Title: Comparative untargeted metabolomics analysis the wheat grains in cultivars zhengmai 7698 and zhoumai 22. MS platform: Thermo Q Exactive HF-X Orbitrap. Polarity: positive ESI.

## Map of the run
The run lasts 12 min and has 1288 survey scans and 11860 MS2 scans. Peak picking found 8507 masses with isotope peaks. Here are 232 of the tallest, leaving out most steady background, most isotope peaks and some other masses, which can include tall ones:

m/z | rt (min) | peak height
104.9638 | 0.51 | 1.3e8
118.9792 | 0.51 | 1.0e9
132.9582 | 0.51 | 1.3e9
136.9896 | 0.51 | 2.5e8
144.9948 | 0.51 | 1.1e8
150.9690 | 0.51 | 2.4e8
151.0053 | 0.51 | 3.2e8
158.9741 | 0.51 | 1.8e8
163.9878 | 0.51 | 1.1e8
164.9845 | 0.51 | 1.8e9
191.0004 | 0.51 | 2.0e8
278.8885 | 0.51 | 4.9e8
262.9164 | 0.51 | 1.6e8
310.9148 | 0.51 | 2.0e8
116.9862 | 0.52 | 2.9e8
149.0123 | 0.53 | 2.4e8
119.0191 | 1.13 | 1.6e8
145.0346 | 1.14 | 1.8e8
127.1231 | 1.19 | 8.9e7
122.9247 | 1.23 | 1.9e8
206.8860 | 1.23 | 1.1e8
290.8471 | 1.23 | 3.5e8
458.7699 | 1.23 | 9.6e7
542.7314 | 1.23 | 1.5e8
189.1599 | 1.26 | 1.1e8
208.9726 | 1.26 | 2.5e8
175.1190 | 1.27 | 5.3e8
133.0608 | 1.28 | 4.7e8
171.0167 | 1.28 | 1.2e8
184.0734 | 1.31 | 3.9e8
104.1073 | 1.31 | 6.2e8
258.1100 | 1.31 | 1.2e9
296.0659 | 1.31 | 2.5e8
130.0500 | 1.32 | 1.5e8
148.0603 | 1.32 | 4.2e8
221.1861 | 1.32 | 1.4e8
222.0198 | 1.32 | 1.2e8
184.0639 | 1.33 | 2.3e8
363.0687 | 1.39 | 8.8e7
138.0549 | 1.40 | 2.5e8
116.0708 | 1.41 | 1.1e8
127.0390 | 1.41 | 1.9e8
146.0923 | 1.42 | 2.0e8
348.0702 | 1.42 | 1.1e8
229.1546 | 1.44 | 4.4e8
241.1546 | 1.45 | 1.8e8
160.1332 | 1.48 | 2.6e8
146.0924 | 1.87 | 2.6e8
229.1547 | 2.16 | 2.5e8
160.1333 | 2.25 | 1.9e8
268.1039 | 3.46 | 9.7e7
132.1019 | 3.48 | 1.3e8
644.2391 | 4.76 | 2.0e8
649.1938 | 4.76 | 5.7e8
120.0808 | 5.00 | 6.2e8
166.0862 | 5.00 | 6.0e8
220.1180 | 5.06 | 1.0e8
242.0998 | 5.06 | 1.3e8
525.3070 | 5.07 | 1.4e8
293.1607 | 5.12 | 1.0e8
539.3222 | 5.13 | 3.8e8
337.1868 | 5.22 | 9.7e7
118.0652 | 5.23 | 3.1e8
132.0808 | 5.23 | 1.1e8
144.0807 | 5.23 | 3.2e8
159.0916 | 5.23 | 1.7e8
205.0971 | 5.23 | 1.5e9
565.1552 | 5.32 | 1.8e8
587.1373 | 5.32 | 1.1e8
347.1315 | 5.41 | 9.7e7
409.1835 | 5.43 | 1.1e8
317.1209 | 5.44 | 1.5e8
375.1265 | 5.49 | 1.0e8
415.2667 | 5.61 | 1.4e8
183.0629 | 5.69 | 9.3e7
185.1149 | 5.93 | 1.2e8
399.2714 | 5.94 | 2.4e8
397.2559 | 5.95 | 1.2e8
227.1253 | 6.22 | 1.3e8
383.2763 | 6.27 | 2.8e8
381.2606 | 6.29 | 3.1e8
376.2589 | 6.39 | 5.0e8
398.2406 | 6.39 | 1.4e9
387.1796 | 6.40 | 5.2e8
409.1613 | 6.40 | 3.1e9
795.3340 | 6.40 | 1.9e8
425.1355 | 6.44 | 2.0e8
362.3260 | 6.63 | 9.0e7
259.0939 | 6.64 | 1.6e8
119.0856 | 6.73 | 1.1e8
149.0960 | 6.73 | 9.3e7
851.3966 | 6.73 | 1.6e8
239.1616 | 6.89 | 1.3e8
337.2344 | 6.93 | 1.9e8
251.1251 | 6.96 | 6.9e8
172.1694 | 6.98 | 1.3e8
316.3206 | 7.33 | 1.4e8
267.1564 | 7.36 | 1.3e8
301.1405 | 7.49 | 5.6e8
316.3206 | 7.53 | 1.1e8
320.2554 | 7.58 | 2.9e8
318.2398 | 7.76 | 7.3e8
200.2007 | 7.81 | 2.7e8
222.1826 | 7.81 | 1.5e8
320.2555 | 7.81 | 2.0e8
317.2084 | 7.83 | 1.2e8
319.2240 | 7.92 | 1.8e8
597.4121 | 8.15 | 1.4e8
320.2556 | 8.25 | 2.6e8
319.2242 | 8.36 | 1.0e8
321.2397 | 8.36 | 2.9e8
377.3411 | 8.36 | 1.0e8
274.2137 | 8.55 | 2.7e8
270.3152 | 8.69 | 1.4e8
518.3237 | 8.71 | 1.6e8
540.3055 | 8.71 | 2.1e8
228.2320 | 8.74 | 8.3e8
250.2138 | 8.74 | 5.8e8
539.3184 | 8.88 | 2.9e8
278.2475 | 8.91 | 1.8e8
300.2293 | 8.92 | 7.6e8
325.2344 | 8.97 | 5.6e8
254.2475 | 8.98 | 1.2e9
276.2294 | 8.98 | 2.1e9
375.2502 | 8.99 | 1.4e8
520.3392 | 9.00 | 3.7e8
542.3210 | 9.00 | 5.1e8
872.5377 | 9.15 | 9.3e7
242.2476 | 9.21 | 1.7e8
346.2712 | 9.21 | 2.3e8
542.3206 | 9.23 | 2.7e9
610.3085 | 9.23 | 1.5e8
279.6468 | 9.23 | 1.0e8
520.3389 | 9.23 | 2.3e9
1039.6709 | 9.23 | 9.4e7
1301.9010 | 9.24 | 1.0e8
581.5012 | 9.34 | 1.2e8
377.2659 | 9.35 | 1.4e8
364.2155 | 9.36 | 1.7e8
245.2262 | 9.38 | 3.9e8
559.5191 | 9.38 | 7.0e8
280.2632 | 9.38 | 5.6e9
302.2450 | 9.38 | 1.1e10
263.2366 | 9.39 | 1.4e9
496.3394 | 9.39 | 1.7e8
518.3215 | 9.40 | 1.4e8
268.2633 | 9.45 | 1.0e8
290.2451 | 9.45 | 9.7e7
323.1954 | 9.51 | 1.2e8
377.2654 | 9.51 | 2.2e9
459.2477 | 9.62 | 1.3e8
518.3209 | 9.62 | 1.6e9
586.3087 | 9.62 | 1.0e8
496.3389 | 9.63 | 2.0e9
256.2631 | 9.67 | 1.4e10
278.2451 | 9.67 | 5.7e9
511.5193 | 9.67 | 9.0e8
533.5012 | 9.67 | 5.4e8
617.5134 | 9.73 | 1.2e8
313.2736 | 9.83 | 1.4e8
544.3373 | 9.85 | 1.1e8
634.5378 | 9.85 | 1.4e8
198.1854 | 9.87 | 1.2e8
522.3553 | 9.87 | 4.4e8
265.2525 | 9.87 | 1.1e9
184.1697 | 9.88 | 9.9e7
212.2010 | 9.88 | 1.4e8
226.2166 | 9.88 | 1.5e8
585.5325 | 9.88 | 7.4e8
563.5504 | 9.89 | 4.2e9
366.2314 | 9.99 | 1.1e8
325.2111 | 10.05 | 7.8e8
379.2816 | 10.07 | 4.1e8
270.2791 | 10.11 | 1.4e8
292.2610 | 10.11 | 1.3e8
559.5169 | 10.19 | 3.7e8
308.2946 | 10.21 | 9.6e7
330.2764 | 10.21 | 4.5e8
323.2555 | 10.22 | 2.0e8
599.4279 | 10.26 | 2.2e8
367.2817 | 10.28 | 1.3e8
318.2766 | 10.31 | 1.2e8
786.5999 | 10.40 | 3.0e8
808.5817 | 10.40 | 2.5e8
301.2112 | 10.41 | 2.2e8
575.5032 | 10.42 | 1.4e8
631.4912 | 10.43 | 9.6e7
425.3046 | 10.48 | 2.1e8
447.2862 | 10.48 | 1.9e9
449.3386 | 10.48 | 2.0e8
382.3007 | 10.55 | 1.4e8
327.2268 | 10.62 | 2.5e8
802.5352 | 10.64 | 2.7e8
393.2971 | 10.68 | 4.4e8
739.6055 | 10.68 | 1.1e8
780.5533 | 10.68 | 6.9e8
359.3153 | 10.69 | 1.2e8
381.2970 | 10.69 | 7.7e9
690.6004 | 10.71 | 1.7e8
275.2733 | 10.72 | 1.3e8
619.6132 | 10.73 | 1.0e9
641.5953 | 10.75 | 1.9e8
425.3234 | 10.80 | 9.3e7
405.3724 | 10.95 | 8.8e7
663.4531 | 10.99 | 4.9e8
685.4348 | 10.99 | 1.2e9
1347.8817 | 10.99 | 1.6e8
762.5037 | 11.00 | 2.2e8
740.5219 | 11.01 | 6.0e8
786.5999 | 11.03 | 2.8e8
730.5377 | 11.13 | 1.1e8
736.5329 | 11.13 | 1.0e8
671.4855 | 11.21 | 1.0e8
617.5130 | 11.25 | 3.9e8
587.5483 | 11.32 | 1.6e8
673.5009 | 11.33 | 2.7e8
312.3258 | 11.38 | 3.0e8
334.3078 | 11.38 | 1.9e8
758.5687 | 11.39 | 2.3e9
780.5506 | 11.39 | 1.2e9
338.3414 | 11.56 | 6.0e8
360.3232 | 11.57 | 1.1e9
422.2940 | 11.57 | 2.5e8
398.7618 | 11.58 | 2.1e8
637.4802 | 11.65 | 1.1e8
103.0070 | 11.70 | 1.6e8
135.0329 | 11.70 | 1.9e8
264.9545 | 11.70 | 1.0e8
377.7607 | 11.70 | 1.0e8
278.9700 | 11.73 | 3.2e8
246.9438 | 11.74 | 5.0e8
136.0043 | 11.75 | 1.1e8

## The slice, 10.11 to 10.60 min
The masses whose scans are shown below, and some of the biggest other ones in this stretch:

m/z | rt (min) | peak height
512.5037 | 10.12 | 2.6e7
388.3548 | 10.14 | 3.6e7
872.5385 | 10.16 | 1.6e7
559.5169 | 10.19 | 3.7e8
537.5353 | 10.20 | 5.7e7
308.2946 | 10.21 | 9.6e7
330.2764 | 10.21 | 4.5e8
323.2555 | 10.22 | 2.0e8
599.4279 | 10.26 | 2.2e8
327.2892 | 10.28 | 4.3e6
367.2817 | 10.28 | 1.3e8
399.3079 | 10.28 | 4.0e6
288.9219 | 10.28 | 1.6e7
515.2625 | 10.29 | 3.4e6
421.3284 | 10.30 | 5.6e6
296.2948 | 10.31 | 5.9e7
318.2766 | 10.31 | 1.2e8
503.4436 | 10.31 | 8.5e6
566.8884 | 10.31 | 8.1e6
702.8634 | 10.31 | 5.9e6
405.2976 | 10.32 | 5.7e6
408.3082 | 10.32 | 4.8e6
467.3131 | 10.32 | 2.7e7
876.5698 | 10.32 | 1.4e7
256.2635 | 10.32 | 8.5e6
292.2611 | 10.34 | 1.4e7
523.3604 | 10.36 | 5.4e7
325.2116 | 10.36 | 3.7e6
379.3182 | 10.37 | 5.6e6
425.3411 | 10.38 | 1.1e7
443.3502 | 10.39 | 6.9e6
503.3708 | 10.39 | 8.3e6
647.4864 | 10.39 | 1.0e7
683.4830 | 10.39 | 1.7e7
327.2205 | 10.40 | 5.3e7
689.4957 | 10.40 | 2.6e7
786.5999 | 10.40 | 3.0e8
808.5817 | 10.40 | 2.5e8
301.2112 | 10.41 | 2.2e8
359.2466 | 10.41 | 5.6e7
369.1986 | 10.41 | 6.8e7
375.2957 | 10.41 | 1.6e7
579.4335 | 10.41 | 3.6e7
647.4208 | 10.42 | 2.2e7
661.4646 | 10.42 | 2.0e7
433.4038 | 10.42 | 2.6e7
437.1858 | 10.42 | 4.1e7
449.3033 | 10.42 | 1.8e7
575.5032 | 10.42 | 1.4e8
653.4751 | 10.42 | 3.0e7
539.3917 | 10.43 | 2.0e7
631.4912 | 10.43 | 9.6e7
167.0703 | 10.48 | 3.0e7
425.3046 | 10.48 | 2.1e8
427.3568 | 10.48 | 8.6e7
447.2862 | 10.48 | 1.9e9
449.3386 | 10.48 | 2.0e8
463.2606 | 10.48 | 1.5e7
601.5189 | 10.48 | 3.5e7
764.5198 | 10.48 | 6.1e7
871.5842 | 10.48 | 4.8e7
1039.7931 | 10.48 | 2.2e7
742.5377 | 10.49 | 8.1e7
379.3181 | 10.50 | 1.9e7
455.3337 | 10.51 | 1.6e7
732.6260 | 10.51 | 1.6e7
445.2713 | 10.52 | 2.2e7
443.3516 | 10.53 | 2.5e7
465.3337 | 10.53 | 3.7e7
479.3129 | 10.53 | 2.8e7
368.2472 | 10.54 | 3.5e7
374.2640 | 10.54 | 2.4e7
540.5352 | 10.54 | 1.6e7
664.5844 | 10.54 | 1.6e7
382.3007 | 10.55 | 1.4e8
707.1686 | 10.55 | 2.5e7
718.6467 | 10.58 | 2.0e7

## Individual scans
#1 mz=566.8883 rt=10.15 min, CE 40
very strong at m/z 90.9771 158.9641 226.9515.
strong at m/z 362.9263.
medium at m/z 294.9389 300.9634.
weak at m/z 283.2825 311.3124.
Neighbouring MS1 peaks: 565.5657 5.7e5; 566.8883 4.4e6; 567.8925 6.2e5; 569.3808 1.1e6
Reads as salt cluster ion. Confidence 0.80.

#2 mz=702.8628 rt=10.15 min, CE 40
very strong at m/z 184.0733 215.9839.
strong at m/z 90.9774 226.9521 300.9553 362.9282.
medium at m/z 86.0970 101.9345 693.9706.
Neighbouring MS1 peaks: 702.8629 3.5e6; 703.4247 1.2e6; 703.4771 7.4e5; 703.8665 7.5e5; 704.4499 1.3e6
Reads as salt cluster ion. This scan alone may not settle the call. Confidence 0.72.

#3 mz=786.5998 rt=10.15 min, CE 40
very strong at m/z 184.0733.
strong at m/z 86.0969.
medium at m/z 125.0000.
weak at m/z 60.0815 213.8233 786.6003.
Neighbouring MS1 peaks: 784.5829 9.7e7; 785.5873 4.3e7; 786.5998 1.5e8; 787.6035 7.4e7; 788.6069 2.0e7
[M+H]+ of PC 36:2, C44H84NO8P (rule-based lipid annotation).

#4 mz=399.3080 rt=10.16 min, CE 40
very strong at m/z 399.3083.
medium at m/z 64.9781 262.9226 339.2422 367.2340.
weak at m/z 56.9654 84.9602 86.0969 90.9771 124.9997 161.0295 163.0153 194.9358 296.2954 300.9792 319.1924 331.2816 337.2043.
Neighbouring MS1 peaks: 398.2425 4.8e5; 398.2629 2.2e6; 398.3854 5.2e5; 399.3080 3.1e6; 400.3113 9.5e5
Low-mass fragments fit 86.0969 C5H12N+. Possible markers: 86.0969 (leucine or isoleucine immonium).

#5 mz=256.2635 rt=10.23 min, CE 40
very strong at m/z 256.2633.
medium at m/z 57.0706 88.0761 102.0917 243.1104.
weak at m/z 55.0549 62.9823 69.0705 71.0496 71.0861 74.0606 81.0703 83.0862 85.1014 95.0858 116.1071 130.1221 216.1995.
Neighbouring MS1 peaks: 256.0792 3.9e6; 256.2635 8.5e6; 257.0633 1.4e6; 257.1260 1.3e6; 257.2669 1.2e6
Likely Palmitamide, CCCCCCCCCCCCCCCC(N)=O or a close isomer (C16H33NO, [M+H]+). Confidence 0.85. Likely class: Fatty Acyls.

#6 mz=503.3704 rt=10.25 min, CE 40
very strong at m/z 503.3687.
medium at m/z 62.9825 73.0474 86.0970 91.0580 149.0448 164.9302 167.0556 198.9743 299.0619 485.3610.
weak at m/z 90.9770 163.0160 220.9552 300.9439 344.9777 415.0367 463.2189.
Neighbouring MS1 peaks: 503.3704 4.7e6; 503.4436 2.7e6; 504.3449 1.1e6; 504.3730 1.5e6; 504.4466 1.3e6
Precursor loses H2O to 485.3610. Low-mass fragments fit 86.0970 C5H12N+. The spectrum may be mixed.

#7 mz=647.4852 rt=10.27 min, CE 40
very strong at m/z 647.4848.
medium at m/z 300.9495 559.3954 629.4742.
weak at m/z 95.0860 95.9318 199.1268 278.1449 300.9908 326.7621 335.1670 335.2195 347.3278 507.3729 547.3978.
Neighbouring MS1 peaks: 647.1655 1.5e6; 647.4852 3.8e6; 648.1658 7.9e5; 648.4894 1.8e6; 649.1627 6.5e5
Precursor loses H2O to 629.4742. Low-mass fragments fit 95.0860 C7H11+.

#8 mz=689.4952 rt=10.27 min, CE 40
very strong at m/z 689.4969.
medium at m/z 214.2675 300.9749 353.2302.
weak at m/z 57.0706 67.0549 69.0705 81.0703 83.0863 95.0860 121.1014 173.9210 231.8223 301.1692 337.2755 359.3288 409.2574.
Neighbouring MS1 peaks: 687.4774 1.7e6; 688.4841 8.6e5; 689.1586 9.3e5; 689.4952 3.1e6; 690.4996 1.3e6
Ion C39H70NaO8+, likely [M+Na]+ of C39H70O8; structure open. Confidence 0.82.

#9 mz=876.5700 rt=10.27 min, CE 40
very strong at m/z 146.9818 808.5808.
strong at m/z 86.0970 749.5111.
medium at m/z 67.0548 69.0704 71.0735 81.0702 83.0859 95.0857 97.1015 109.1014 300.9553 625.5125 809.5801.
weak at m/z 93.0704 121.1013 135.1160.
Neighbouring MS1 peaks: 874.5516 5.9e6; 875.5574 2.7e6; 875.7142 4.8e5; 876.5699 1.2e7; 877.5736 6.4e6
Low-mass fragments fit 95.0857 C7H11+, 86.0970 C5H12N+, 83.0859 C6H11+, 69.0704 C5H9+, 67.0548 C5H7+. Possible markers: 86.0970 (leucine or isoleucine immonium).

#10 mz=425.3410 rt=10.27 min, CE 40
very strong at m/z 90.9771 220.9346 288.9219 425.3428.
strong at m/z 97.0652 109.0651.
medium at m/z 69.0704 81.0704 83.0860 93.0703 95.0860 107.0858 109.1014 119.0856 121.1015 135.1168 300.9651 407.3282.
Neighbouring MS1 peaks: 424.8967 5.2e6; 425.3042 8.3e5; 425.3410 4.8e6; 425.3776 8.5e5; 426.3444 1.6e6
Best ion formula, uncertain: C29H45O2+. This scan alone may not settle the call. Much of the strong signal is not assigned to this ion. The spectrum may be mixed.

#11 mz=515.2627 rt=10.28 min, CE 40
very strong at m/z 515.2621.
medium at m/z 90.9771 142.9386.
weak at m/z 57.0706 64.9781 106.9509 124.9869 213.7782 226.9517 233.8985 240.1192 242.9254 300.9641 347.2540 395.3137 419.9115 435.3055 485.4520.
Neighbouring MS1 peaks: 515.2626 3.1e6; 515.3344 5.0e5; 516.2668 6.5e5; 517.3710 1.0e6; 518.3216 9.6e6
Precursor loses SO3 to 435.3055. Low-mass fragments fit 57.0706 C4H9+.

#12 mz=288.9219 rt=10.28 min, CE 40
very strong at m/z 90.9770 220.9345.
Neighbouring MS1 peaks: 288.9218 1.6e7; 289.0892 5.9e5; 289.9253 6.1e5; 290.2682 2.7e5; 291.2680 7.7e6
Reads as inorganic or metal-containing ion. Confidence 0.80.

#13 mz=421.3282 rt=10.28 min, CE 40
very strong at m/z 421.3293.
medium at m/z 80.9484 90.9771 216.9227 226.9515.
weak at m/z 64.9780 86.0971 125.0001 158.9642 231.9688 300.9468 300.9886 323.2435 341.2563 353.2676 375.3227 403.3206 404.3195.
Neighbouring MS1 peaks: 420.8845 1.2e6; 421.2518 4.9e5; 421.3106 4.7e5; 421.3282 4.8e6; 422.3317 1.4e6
Precursor loses C5H8 to 353.2676. Low-mass fragments fit 86.0971 C5H12N+. Possible markers: 86.0971 (leucine or isoleucine immonium).

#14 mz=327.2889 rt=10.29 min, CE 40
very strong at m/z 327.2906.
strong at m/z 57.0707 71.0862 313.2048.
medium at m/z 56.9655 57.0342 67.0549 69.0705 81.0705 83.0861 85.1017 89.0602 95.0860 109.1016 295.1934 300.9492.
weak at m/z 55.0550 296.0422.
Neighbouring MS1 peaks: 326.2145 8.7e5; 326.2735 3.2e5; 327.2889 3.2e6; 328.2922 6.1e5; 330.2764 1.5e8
Tentatively the lipid MG 17:0 (C20H40O4, [M+H-H2O]+). Confidence 0.53.

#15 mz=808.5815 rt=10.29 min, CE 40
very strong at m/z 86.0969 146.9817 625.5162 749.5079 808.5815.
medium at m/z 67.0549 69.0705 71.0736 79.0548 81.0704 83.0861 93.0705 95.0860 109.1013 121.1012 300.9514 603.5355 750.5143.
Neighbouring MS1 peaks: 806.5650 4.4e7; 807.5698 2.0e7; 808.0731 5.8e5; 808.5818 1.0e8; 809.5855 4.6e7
Appears at about the same time as scan 3, and the two masses fit one molecule, C44H84NO8P, as [M+H]+ there and [M+Na]+ here. The ion is then C44H84NNaO8P+.

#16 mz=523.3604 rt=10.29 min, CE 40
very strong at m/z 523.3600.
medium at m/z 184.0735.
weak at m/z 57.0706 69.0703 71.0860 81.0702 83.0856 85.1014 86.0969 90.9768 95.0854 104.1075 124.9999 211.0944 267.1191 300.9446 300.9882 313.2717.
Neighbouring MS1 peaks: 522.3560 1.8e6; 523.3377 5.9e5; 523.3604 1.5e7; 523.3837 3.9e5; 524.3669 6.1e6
Low-mass fragments fit 104.1075 C5H14NO+, 95.0854 C7H11+, 86.0969 C5H12N+, 71.0860 C5H11+, 57.0706 C4H9+. Possible markers: 104.1075 (choline).

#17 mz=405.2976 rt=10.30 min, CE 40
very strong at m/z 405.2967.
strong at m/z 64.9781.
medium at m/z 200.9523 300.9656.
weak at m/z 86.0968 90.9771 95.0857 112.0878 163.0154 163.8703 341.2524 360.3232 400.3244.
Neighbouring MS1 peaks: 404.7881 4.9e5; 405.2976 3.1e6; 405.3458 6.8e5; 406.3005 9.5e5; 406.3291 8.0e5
Low-mass fragments fit 95.0857 C7H11+, 86.0968 C5H12N+.

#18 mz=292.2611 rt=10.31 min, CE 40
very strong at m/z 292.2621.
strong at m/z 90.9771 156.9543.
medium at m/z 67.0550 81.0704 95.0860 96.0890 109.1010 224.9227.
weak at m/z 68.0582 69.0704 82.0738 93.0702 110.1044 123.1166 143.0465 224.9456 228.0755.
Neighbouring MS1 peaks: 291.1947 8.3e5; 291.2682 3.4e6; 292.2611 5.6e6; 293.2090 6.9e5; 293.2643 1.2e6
Best ion formula, uncertain: C17H35NNaO+. This ion alone may not settle the call.

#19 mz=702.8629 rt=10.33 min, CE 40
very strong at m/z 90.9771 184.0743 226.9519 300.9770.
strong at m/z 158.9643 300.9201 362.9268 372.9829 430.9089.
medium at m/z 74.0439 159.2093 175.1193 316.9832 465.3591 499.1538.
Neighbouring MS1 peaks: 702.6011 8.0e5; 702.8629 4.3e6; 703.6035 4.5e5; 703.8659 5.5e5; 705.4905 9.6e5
Reads as salt cluster ion. This scan alone may not settle the call. Confidence 0.72.

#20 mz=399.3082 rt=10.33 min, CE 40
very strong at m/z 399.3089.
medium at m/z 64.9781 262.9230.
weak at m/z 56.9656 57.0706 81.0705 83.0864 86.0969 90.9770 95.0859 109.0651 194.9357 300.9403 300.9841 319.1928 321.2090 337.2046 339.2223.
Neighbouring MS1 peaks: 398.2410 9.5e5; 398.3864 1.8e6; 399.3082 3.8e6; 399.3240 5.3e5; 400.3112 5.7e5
Low-mass fragments fit 109.0651 C7H9O+, 95.0859 C7H11+, 86.0969 C5H12N+, 81.0705 C6H9+, 57.0706 C4H9+. Possible markers: 86.0969 (leucine or isoleucine immonium).

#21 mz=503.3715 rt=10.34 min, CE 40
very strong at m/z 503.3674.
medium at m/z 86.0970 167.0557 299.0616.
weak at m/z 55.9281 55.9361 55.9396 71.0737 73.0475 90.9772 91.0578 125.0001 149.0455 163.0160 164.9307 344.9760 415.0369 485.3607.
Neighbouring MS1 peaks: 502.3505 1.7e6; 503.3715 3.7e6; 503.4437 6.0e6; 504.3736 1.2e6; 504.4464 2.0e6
Precursor loses H2O to 485.3607. Low-mass fragments fit 86.0970 C5H12N+. The spectrum may be mixed.

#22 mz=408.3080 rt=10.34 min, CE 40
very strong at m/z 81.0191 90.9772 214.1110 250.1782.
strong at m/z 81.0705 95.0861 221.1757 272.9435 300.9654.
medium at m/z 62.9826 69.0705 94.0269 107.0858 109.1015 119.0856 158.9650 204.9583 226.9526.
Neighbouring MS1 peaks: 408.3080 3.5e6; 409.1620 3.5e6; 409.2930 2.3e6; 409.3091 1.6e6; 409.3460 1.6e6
Low-mass fragments fit 109.1015 C8H13+, 107.0858 C8H11+, 95.0861 C7H11+, 81.0705 C6H9+, 69.0705 C5H9+.

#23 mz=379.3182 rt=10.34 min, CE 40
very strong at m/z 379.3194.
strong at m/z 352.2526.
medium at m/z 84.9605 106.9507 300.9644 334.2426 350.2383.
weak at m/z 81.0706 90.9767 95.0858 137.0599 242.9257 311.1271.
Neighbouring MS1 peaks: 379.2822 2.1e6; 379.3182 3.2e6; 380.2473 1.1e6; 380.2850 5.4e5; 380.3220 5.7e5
Low-mass fragments fit 95.0858 C7H11+, 81.0706 C6H9+.

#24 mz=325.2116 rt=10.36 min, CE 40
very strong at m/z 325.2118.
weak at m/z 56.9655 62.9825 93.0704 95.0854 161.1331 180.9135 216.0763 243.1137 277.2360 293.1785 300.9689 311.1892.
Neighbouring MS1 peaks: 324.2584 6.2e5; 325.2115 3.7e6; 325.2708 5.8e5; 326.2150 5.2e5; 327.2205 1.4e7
Low-mass fragments fit 161.1331 C12H17+, 95.0854 C7H11+, 93.0704 C7H9+.

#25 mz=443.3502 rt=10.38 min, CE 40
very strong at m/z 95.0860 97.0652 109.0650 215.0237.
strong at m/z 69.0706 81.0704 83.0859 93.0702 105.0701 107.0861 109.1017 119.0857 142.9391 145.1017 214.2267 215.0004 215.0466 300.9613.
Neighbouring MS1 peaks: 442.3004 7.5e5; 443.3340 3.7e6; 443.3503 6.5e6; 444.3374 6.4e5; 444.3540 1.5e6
Best ion formula, uncertain: C29H47O3+. This scan alone may not settle the call. Confidence 0.84.
Ranked candidates for C29H46O3 [M+H]+: Testosterone decanoate, CCCCCCCCCC(=O)OC1CCC2C3CCC4=CC(=O)CCC4(C)C3CCC12C: 18% | CCC(CCC(C)C1CCC2C3CCC4=CC(=O)CCC4(C)C3CCC12C)C(C)C(=O)O: 8% | CC(C)CCCCCCC(=O)OC1CCC2C3CCC4=CC(=O)CCC4(C)C3CCC12C: 5% | CCCCCCCC(C)C(=O)OC1CCC2C3CCC4=CC(=O)CCC4(C)C3CCC12C: 5% | CCCCCCC(C)CC(=O)OC1CCC2C3CCC4=CC(=O)CCC4(C)C3CCC12C: 4% | something else: 60%

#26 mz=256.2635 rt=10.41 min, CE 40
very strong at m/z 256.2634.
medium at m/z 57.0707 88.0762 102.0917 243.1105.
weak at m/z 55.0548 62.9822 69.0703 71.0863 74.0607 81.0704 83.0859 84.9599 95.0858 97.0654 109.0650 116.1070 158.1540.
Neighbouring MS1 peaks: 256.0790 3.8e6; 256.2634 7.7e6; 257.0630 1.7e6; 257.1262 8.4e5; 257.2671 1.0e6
Likely Palmitamide, CCCCCCCCCCCCCCCC(N)=O or a close isomer (C16H33NO, [M+H]+). Confidence 0.84.

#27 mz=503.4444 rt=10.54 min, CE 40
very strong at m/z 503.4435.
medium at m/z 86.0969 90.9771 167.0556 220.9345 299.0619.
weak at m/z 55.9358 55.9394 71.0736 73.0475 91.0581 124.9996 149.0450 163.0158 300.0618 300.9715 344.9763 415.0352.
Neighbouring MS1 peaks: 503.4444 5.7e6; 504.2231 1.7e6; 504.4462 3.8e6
Reads as siloxane background ion. This scan alone may not settle the call. Confidence 0.93.

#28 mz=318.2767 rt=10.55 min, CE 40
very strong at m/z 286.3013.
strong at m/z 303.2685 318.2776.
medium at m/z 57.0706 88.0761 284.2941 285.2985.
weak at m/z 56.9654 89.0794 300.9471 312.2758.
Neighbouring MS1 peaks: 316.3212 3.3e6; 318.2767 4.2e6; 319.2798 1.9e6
Ion formula C19H37NNaO+; adduct and structure open. This ion alone may not settle the call. Much of the strong signal is not assigned to this ion.

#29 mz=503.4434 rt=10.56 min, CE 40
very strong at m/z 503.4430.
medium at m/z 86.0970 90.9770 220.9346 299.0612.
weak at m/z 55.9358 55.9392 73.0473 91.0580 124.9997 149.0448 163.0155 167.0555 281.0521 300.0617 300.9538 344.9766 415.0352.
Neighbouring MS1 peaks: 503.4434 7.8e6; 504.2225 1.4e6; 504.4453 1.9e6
Low-mass fragments fit 86.0970 C5H12N+. Possible markers: 86.0970 (leucine or isoleucine immonium).

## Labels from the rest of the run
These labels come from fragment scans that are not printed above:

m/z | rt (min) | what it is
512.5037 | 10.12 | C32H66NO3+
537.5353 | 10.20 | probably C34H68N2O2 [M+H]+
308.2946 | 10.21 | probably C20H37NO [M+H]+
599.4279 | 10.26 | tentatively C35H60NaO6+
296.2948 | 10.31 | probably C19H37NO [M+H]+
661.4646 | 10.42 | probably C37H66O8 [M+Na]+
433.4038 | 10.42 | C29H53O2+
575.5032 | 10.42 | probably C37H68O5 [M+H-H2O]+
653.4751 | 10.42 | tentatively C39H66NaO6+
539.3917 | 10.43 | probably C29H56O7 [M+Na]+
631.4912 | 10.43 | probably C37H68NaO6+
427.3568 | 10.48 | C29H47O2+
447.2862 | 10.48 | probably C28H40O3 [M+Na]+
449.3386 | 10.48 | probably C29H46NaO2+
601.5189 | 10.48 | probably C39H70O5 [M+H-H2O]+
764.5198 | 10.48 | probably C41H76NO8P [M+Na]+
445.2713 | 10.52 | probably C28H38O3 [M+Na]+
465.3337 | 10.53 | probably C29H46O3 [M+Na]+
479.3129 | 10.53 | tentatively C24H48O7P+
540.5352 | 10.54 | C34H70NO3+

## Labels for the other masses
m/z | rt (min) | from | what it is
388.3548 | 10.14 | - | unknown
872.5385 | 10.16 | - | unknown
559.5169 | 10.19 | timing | probably [M+Na]+ of the molecule that gives 537.5353 (C34H68N2O2)
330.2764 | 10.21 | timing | probably [M+Na]+ of the molecule that gives 308.2946 (C20H37NO)
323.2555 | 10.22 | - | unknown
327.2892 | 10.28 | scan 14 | tentatively MG 17:0, C20H40O4 [M+H-H2O]+
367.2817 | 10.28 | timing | probably [M+Na]+ of the molecule that gives 327.2892 (tentatively MG 17:0)
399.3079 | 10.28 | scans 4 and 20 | unknown
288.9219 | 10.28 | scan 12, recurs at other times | probably an inorganic or metal-containing ion (perhaps background, or a peak's tail)
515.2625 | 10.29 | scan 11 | unknown
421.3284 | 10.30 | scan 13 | unknown
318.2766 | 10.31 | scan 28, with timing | probably [M+Na]+ of the molecule that gives 296.2948 (C19H37NO)
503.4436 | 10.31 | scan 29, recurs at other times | unknown (perhaps background, or a peak's tail)
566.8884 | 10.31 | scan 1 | probably a salt cluster ion
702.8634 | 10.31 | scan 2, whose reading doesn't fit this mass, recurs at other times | unknown (perhaps background, or a peak's tail)
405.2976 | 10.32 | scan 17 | unknown
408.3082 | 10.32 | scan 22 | unknown
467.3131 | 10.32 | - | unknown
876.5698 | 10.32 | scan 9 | unknown
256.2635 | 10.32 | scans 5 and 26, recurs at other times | likely Palmitamide or an isomer, C16H33NO [M+H]+, usually a lab contaminant (perhaps background, or a peak's tail)
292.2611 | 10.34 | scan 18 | tentatively C17H35NNaO+
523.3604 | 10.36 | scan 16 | unknown
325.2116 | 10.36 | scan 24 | unknown
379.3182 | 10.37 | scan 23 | unknown
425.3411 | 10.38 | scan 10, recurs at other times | tentatively C29H45O2+ (the spectrum may be mixed) (perhaps background, or a peak's tail)
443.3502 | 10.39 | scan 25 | tentatively C29H47O3+
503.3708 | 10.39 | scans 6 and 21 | unknown
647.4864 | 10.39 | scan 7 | unknown
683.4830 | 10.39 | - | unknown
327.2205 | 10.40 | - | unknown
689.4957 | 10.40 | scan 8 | probably C39H70O8 [M+Na]+
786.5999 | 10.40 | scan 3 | PC 36:2, C44H84NO8P [M+H]+
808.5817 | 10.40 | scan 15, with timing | probably [M+Na]+ of the molecule that gives 786.5999 (PC 36:2)
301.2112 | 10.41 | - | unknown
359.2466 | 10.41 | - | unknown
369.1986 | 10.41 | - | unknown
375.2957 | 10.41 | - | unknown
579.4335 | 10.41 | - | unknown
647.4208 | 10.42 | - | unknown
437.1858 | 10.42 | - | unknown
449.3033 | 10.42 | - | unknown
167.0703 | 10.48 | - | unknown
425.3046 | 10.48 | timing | probably [M+H]+ of the molecule that gives 447.2862 (C28H40O3)
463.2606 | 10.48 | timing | probably [M+K]+ of the molecule that gives 447.2862 (C28H40O3)
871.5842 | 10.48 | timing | probably [2M+Na]+ of the molecule that gives 447.2862 (C28H40O3)
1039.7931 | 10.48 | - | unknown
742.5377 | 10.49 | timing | probably [M+H]+ of the molecule that gives 764.5198 (C41H76NO8P)
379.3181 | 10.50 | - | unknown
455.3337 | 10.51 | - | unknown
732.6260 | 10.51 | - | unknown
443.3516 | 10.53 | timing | probably [M+H]+ of the molecule that gives 465.3337 (C29H46O3)
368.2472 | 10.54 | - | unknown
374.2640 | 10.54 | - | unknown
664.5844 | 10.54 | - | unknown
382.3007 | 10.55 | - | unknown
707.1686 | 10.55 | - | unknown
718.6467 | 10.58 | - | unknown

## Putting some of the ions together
- At 10.20 min, 2 masses probably come from one molecule, C34H68N2O2: 537.5353 [M+H]+ and 559.5169 [M+Na]+.
- At 10.21 min, 2 masses probably come from one molecule, C20H37NO: 308.2946 [M+H]+ and 330.2764 [M+Na]+.
- At 10.28 min, 2 masses probably come from one molecule, tentatively MG 17:0 (C20H40O4): 327.2892 [M+H-H2O]+ and 367.2817 [M+Na]+.
- At 10.31 min, 2 masses probably come from one molecule, C19H37NO: 296.2948 [M+H]+ and 318.2766 [M+Na]+.
- At 10.40 min, 2 masses probably come from one molecule, PC 36:2 (C44H84NO8P): 786.5999 [M+H]+ and 808.5817 [M+Na]+.
- At 10.48 min, 4 masses probably come from one molecule, C28H40O3: 447.2862 [M+Na]+, 425.3046 [M+H]+, 463.2606 [M+K]+ and 871.5842 [2M+Na]+.
- At 10.48 min, 2 masses probably come from one molecule, C41H76NO8P: 764.5198 [M+Na]+ and 742.5377 [M+H]+.
- At 10.53 min, 2 masses probably come from one molecule, C29H46O3: 465.3337 [M+Na]+ and 443.3516 [M+H]+.